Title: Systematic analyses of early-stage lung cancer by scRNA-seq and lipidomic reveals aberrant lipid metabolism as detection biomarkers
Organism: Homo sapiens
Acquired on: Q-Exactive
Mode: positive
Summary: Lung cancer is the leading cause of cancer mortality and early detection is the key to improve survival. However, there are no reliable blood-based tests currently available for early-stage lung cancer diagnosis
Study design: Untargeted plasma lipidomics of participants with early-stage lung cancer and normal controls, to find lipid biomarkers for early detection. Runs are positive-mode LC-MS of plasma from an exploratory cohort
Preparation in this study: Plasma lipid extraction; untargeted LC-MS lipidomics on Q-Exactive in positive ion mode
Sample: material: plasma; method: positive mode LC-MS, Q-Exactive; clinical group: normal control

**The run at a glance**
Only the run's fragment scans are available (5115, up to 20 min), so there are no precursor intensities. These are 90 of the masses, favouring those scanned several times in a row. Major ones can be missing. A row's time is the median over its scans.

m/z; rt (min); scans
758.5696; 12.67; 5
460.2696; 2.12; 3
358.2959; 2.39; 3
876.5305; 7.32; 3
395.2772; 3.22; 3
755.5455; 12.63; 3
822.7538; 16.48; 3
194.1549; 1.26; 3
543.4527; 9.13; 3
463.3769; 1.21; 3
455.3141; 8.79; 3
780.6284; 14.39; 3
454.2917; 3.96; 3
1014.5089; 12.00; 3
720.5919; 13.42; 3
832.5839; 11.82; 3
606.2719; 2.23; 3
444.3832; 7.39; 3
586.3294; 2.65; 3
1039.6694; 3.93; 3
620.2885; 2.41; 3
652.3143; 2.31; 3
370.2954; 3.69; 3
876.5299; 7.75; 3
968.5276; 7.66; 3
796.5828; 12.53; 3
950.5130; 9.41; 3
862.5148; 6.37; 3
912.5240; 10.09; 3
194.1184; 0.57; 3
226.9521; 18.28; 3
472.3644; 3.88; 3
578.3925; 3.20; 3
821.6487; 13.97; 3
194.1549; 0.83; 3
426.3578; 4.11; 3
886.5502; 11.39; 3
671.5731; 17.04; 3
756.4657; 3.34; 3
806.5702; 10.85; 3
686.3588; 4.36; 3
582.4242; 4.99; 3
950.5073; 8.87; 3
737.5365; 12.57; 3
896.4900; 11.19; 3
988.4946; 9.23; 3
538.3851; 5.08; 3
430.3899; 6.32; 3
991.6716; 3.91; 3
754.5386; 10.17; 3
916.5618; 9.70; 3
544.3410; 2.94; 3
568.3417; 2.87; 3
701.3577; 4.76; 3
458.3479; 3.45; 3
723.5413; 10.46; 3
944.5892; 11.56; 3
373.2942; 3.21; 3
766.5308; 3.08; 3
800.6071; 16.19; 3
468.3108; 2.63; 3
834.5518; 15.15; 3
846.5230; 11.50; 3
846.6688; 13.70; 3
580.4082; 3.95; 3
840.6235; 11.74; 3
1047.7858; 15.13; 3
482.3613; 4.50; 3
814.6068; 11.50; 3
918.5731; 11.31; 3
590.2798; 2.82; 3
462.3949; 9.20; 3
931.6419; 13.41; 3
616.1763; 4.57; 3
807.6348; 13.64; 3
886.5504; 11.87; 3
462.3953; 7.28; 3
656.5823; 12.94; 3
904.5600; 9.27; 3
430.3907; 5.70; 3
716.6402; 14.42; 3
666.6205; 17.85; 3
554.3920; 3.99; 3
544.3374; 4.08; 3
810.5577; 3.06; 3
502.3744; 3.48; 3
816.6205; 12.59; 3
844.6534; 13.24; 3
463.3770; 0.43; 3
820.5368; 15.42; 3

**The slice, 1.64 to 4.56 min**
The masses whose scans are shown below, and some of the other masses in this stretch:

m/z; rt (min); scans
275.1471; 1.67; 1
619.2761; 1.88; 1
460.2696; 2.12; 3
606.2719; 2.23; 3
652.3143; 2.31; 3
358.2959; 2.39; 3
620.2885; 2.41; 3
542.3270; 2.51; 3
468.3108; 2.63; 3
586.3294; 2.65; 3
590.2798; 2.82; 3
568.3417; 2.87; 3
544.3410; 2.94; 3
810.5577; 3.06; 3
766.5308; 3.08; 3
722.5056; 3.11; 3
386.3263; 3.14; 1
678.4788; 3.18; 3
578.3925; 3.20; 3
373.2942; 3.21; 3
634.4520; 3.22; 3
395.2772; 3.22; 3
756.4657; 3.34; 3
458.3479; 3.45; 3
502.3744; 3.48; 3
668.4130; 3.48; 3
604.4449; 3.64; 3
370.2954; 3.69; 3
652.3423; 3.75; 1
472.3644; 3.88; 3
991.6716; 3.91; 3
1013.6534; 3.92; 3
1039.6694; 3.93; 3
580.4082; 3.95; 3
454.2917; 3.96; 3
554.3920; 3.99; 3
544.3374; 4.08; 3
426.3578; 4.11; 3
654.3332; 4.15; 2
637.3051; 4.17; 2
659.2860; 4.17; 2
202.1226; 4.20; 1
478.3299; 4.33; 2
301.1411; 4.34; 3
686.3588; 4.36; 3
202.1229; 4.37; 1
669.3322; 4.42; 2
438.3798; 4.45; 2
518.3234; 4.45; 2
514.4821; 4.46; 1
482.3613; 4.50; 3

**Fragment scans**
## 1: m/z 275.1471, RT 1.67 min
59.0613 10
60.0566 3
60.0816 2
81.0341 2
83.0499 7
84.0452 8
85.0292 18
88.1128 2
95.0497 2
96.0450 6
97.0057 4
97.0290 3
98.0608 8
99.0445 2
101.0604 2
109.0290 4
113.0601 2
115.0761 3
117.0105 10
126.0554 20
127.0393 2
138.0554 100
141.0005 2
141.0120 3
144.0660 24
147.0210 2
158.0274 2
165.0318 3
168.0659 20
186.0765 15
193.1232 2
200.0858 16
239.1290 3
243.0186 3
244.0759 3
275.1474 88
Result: Tentative composition C11H24NaO6+. Another ion of the same compound would help confirm this. Much of the strong signal is not assigned to this ion.

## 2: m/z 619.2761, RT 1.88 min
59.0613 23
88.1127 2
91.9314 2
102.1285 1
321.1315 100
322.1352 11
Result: Tentative composition C30H44NaO12+. Another ion of the same compound would help confirm this. (p = 0.54)

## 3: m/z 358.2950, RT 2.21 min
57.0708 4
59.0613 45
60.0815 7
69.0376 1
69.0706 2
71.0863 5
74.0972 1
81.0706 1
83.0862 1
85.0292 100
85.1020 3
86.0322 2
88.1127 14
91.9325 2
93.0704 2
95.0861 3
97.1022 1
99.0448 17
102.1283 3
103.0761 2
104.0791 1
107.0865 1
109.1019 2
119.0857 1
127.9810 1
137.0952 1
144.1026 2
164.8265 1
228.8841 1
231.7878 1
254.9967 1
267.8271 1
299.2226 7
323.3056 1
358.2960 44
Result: CAR 13:0, C20H39NO4, [M+H]+; acylcarnitine by its class-specific fragments.
Annotated peaks: 57.0708 C4H9+; 60.0815 C3H10N+; 71.0863 C5H11+; 85.0292 C4H5O2+; 88.1127 C5H14N+; 99.0448 C5H7O2+; 299.2226 C17H31O4+; 358.2960 precursor

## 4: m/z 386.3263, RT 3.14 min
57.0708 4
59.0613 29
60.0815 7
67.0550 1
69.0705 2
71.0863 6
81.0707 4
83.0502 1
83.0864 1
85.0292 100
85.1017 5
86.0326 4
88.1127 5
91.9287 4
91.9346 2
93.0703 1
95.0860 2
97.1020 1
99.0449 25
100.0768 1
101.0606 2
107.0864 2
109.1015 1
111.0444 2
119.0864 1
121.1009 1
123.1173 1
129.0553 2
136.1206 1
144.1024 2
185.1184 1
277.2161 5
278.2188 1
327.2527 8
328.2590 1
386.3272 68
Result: CAR 15:0, C22H43NO4, [M+H]+; acylcarnitine by its class-specific fragments.
Annotated peaks: 60.0815 C3H10N+; 71.0863 C5H11+; 81.0707 C6H9+; 85.0292 C4H5O2+; 85.1017 C6H13+; 88.1127 C5H14N+; 99.0449 C5H7O2+; 327.2527 C19H35O4+; 386.3272 precursor

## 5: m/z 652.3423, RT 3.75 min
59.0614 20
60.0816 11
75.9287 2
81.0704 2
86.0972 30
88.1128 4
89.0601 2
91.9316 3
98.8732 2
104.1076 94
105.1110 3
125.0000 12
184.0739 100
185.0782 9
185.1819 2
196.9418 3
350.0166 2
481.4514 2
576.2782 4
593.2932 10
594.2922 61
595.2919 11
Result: Low-mass fragments fit 104.1076 C5H14NO+, 86.0972 C5H12N+, 60.0816 C3H10N+, 59.0614 C2H7N2+.

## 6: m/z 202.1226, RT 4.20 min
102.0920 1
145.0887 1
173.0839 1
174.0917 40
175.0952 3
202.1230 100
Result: [M+H]+ of C13H15NO; best candidate, uncertain: 6-ethoxy-2,4-dimethylquinoline, CCOc1ccc2nc(C)cc(C)c2c1. (p = 0.67).
Structure candidates for C13H15NO [M+H]+, most likely first: 6-ethoxy-2,4-dimethylquinoline, CCOc1ccc2nc(C)cc(C)c2c1, p=0.67; none of these, p=0.33
Annotated peaks: 174.0917 C11H12NO+; 202.1230 precursor

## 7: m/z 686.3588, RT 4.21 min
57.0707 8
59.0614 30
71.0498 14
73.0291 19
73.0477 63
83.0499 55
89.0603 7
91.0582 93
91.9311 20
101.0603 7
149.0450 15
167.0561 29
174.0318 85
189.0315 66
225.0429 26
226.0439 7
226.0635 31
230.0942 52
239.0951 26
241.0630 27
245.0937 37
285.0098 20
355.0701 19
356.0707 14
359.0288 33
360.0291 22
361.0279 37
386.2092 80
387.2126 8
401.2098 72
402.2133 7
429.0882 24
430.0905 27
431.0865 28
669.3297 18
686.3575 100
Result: Tentative composition C34H58NO9P2+. This scan alone may not settle the call. (p = 0.77).
Annotated peaks: 57.0707 C4H9+; 71.0498 C4H7O+; 73.0291 C3H5O2+; 83.0499 C5H7O+; 101.0603 C5H9O2+; 149.0450 C5H9O5+; 167.0561 C5H11O6+; 174.0318 C6H9NO3P+; 189.0315 C7H10O4P+; 226.0635 C10H13NO3P+; 230.0942 C10H17NO3P+; 241.0630 C11H14O4P+; 245.0937 C11H18O4P+; 386.2092 C19H33NO5P+; 401.2098 C20H34O6P+; 429.0882 C18H23O8P2+; 669.3297 C34H55O9P2+; 686.3575 precursor

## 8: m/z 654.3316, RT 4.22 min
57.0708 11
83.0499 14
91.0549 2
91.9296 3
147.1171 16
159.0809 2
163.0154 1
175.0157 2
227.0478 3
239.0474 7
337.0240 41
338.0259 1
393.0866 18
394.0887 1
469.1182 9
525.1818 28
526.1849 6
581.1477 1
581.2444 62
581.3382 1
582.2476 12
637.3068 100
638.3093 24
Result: Tentative composition C33H54NO8P2+. (p = 0.79).
Structure candidates for C33H50O8P2 [M+NH4]+, most likely first: CC(C)(C)c1ccc(OP2(=O)OCC3(CO2)COP(=O)(Oc2ccc(C(C)(C)C)cc2C(C)(C)C)OC3)c(C(C)(C)C)c1, p=0.51; none of these, p=0.49
Annotated peaks: 57.0708 C4H9+; 83.0499 C5H7O+; 147.1171 C11H15+; 393.0866 C15H23O8P2+; 469.1182 C21H27O8P2+; 525.1818 C25H35O8P2+; 581.2444 C29H43O8P2+; 637.3068 C33H51O8P2+

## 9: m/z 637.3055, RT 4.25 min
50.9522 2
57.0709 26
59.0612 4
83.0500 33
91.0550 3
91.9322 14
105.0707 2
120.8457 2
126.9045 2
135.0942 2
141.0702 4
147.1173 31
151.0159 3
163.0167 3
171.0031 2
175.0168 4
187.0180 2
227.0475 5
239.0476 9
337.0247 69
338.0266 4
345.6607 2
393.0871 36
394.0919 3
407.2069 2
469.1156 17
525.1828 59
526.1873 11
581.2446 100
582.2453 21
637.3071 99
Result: Tentative composition C33H51O8P2+. (p = 0.77).
Annotated peaks: 57.0709 C4H9+; 83.0500 C5H7O+; 147.1173 C11H15+; 227.0475 C10H12O4P+; 393.0871 C15H23O8P2+; 525.1828 C25H35O8P2+; 581.2446 C29H43O8P2+; 637.3071 precursor

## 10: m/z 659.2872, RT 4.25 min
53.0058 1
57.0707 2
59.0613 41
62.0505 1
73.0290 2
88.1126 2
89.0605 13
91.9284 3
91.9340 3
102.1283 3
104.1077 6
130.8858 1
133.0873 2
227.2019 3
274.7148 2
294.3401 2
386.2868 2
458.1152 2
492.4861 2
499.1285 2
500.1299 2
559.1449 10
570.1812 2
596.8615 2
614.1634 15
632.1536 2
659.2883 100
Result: Tentative composition C33H50NaO8P2+. Another ion of the same compound would help confirm this.

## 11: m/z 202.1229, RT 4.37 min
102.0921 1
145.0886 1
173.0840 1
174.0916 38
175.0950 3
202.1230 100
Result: [M+H]+ of C13H15NO; best candidate, uncertain: 6-ethoxy-2,4-dimethylquinoline, CCOc1ccc2nc(C)cc(C)c2c1. (p = 0.67).
Structure candidates for C13H15NO [M+H]+, most likely first: 6-ethoxy-2,4-dimethylquinoline, CCOc1ccc2nc(C)cc(C)c2c1, p=0.67; none of these, p=0.33
Annotated peaks: 174.0916 C11H12NO+; 202.1230 precursor

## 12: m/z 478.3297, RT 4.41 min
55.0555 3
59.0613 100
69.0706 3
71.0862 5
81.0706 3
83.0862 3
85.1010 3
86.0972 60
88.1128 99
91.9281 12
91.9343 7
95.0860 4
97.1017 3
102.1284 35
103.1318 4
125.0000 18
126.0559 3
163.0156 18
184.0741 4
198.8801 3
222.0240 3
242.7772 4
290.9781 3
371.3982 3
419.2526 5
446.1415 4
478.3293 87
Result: Composition C24H49NO6P+; not identified further. (p = 0.98). Class: Glycerophospholipids.
Annotated peaks: 71.0862 C5H11+; 86.0972 C5H12N+; 88.1128 C5H14N+; 95.0860 C7H11+; 102.1284 C6H16N+; 125.0000 C2H6O4P+; 163.0156 C5H8O4P+; 184.0741 C5H15NO4P+; 478.3293 precursor

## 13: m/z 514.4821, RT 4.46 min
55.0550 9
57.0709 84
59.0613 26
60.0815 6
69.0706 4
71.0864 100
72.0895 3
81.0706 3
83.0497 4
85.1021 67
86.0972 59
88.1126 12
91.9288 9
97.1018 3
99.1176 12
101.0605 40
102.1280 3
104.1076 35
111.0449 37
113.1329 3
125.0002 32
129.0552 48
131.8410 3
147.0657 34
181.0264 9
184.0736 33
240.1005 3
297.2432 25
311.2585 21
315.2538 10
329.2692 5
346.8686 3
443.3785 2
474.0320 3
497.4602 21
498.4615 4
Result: Precursor loses NH3 to 497.4602. Low-mass fragments fit 104.1076 C5H14NO+, 99.1176 C7H15+, 88.1126 C5H14N+, 86.0972 C5H12N+, 85.1021 C6H13+, 71.0864 C5H11+, 60.0815 C3H10N+, 59.0613 C2H7N2+, 57.0709 C4H9+, 55.0550 C4H7+. Candidate ion formulas, none certain: C31H64NO4+, score 0.49.

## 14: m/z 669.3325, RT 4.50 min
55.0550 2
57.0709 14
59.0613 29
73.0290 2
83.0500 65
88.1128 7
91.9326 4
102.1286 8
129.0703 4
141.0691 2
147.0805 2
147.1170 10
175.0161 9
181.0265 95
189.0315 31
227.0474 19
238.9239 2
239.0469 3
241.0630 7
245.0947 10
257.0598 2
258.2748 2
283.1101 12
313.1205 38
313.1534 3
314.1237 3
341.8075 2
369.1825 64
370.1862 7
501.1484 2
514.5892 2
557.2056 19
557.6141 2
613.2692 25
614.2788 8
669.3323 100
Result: Ion C34H55O9P2+, likely [M+H]+ of C34H54O9P2; structure open. (p = 0.83).
Structure candidates for C34H54O9P2 [M+H]+, most likely first: COP(=O)(OCC1(CO)COP(=O)(Oc2ccc(C(C)(C)C)cc2C(C)(C)C)OC1)Oc1ccc(C(C)(C)C)cc1C(C)(C)C (in silico), p=0.19; none of these, p=0.81
Annotated peaks: 57.0709 C4H9+; 83.0500 C5H7O+; 129.0703 C10H9+; 147.1170 C11H15+; 175.0161 C6H8O4P+; 181.0265 C5H10O5P+; 189.0315 C7H10O4P+; 227.0474 C10H12O4P+; 241.0630 C11H14O4P+; 245.0947 C11H18O4P+; 283.1101 C14H20O4P+; 313.1205 C15H22O5P+; 369.1825 C19H30O5P+; 557.2056 C26H39O9P2+; 613.2692 C30H47O9P2+; 669.3323 precursor

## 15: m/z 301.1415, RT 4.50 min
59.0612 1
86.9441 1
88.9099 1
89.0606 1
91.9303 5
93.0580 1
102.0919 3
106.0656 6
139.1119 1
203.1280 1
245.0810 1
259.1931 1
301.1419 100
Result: Precursor loses C4H8 to 245.0810. Low-mass fragments fit 89.0606 C4H9O2+, 59.0612 C2H7N2+.

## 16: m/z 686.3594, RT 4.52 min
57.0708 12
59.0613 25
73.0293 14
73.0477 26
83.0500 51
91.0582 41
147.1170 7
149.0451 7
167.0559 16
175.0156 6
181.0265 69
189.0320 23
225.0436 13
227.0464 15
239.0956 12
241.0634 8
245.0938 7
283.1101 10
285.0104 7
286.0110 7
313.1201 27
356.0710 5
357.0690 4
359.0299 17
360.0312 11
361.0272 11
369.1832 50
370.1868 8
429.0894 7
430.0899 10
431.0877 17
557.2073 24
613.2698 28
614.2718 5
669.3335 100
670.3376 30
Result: Elutes with scan 14, and the two masses fit one molecule, C34H54O9P2, as [M+H]+ there and [M+NH4]+ here. The ion is then C34H58NO9P2+.
Annotated peaks: 57.0708 C4H9+; 73.0293 C3H5O2+; 83.0500 C5H7O+; 147.1170 C11H15+; 149.0451 C5H9O5+; 167.0559 C5H11O6+; 175.0156 C6H8O4P+; 181.0265 C5H10O5P+; 189.0320 C7H10O4P+; 227.0464 C10H12O4P+; 241.0634 C11H14O4P+; 245.0938 C11H18O4P+; 283.1101 C14H20O4P+; 313.1201 C15H22O5P+; 369.1832 C19H30O5P+; 429.0894 C18H23O8P2+; 557.2073 C26H39O9P2+; 613.2698 C30H47O9P2+; 669.3335 C34H55O9P2+

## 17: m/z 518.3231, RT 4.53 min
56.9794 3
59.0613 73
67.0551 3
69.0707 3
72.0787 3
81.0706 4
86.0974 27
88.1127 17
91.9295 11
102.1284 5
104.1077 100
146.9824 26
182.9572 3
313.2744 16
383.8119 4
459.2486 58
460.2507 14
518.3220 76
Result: A weak lead: LPC 16:0, C24H50NO7P, [M+Na]+. (p = 0.69).
Annotated peaks: 81.0706 C6H9+; 86.0974 C5H12N+; 88.1127 C5H14N+; 102.1284 C6H16N+; 104.1077 C5H14NO+; 146.9824 C2H5NaO4P+; 313.2744 C19H37O3+; 459.2486 C21H41NaO7P+; 518.3220 precursor

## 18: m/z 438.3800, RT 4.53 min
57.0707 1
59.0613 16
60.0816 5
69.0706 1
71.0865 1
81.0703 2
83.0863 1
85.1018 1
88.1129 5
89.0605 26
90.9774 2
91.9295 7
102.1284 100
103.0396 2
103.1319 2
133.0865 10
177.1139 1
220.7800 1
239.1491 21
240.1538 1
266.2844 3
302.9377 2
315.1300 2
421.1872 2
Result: Tentative composition C23H52NO6+. (p = 0.76).
Annotated peaks: 239.1491 C10H23O6+

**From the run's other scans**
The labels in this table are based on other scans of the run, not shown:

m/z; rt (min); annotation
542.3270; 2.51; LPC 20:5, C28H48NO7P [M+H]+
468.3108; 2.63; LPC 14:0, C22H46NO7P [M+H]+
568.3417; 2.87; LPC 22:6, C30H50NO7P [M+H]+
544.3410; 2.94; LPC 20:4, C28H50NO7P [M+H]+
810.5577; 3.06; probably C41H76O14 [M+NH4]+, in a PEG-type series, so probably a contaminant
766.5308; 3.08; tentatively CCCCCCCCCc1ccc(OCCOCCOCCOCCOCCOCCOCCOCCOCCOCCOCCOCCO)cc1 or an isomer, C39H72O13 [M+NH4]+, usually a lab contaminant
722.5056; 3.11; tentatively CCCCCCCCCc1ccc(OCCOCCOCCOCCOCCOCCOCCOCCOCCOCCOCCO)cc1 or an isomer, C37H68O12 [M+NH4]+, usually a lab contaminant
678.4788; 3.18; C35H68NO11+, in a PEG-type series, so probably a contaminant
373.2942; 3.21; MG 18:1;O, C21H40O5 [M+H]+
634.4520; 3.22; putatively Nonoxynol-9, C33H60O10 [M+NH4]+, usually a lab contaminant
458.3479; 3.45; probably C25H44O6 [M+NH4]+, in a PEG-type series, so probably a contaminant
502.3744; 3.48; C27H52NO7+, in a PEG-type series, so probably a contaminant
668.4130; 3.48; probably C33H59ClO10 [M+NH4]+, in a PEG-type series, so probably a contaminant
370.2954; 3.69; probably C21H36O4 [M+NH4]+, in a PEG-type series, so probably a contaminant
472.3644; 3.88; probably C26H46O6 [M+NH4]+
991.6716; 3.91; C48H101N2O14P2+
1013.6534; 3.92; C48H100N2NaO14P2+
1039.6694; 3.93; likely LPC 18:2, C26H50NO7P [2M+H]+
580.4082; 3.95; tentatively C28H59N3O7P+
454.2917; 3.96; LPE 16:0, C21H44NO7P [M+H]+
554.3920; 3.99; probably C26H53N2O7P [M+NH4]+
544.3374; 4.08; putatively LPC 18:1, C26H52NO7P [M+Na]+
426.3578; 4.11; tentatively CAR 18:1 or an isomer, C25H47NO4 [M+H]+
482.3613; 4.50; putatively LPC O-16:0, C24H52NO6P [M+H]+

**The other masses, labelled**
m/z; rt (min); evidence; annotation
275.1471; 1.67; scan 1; tentatively C11H24NaO6+ (the spectrum may be mixed)
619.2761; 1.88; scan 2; tentatively C30H44NaO12+
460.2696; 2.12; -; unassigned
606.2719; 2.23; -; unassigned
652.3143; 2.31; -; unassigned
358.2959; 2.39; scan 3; CAR 13:0, C20H39NO4 [M+H]+
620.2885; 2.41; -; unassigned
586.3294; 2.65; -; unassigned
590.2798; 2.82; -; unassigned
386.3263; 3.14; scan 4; CAR 15:0, C22H43NO4 [M+H]+
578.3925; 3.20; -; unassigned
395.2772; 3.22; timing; probably [M+Na]+ of the molecule that gives 373.2942 (MG 18:1;O)
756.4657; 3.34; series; likely an ethoxylated polymer, in a series with steps of C2H4O
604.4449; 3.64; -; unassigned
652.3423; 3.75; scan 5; unassigned
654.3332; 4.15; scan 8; tentatively C33H54NO8P2+
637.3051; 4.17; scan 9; tentatively C33H51O8P2+
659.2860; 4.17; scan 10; tentatively C33H50NaO8P2+
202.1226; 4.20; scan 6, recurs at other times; tentatively 6-ethoxy-2,4-dimethylquinoline, C13H15NO [M+H]+ (perhaps background, or a peak's tail)
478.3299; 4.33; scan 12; C24H49NO6P+
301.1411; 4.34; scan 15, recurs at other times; unassigned (perhaps background, or a peak's tail)
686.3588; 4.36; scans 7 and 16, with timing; probably [M+NH4]+ of the molecule that gives 669.3322 (C34H54O9P2)
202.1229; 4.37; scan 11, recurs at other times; tentatively 6-ethoxy-2,4-dimethylquinoline, C13H15NO [M+H]+ (perhaps background, or a peak's tail)
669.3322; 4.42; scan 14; probably C34H54O9P2 [M+H]+
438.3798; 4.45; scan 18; tentatively C23H52NO6+
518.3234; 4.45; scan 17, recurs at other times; tentatively LPC 16:0, C24H50NO7P [M+Na]+ (perhaps background, or a peak's tail)
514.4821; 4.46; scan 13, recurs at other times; unassigned (perhaps background, or a peak's tail)

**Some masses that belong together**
- At 3.21 min, 2 masses probably come from one molecule, MG 18:1;O (C21H40O5): 373.2942 [M+H]+ and 395.2772 [M+Na]+.
- At 4.42 min, 2 masses probably come from one molecule, C34H54O9P2: 669.3322 [M+H]+ and 686.3588 [M+NH4]+.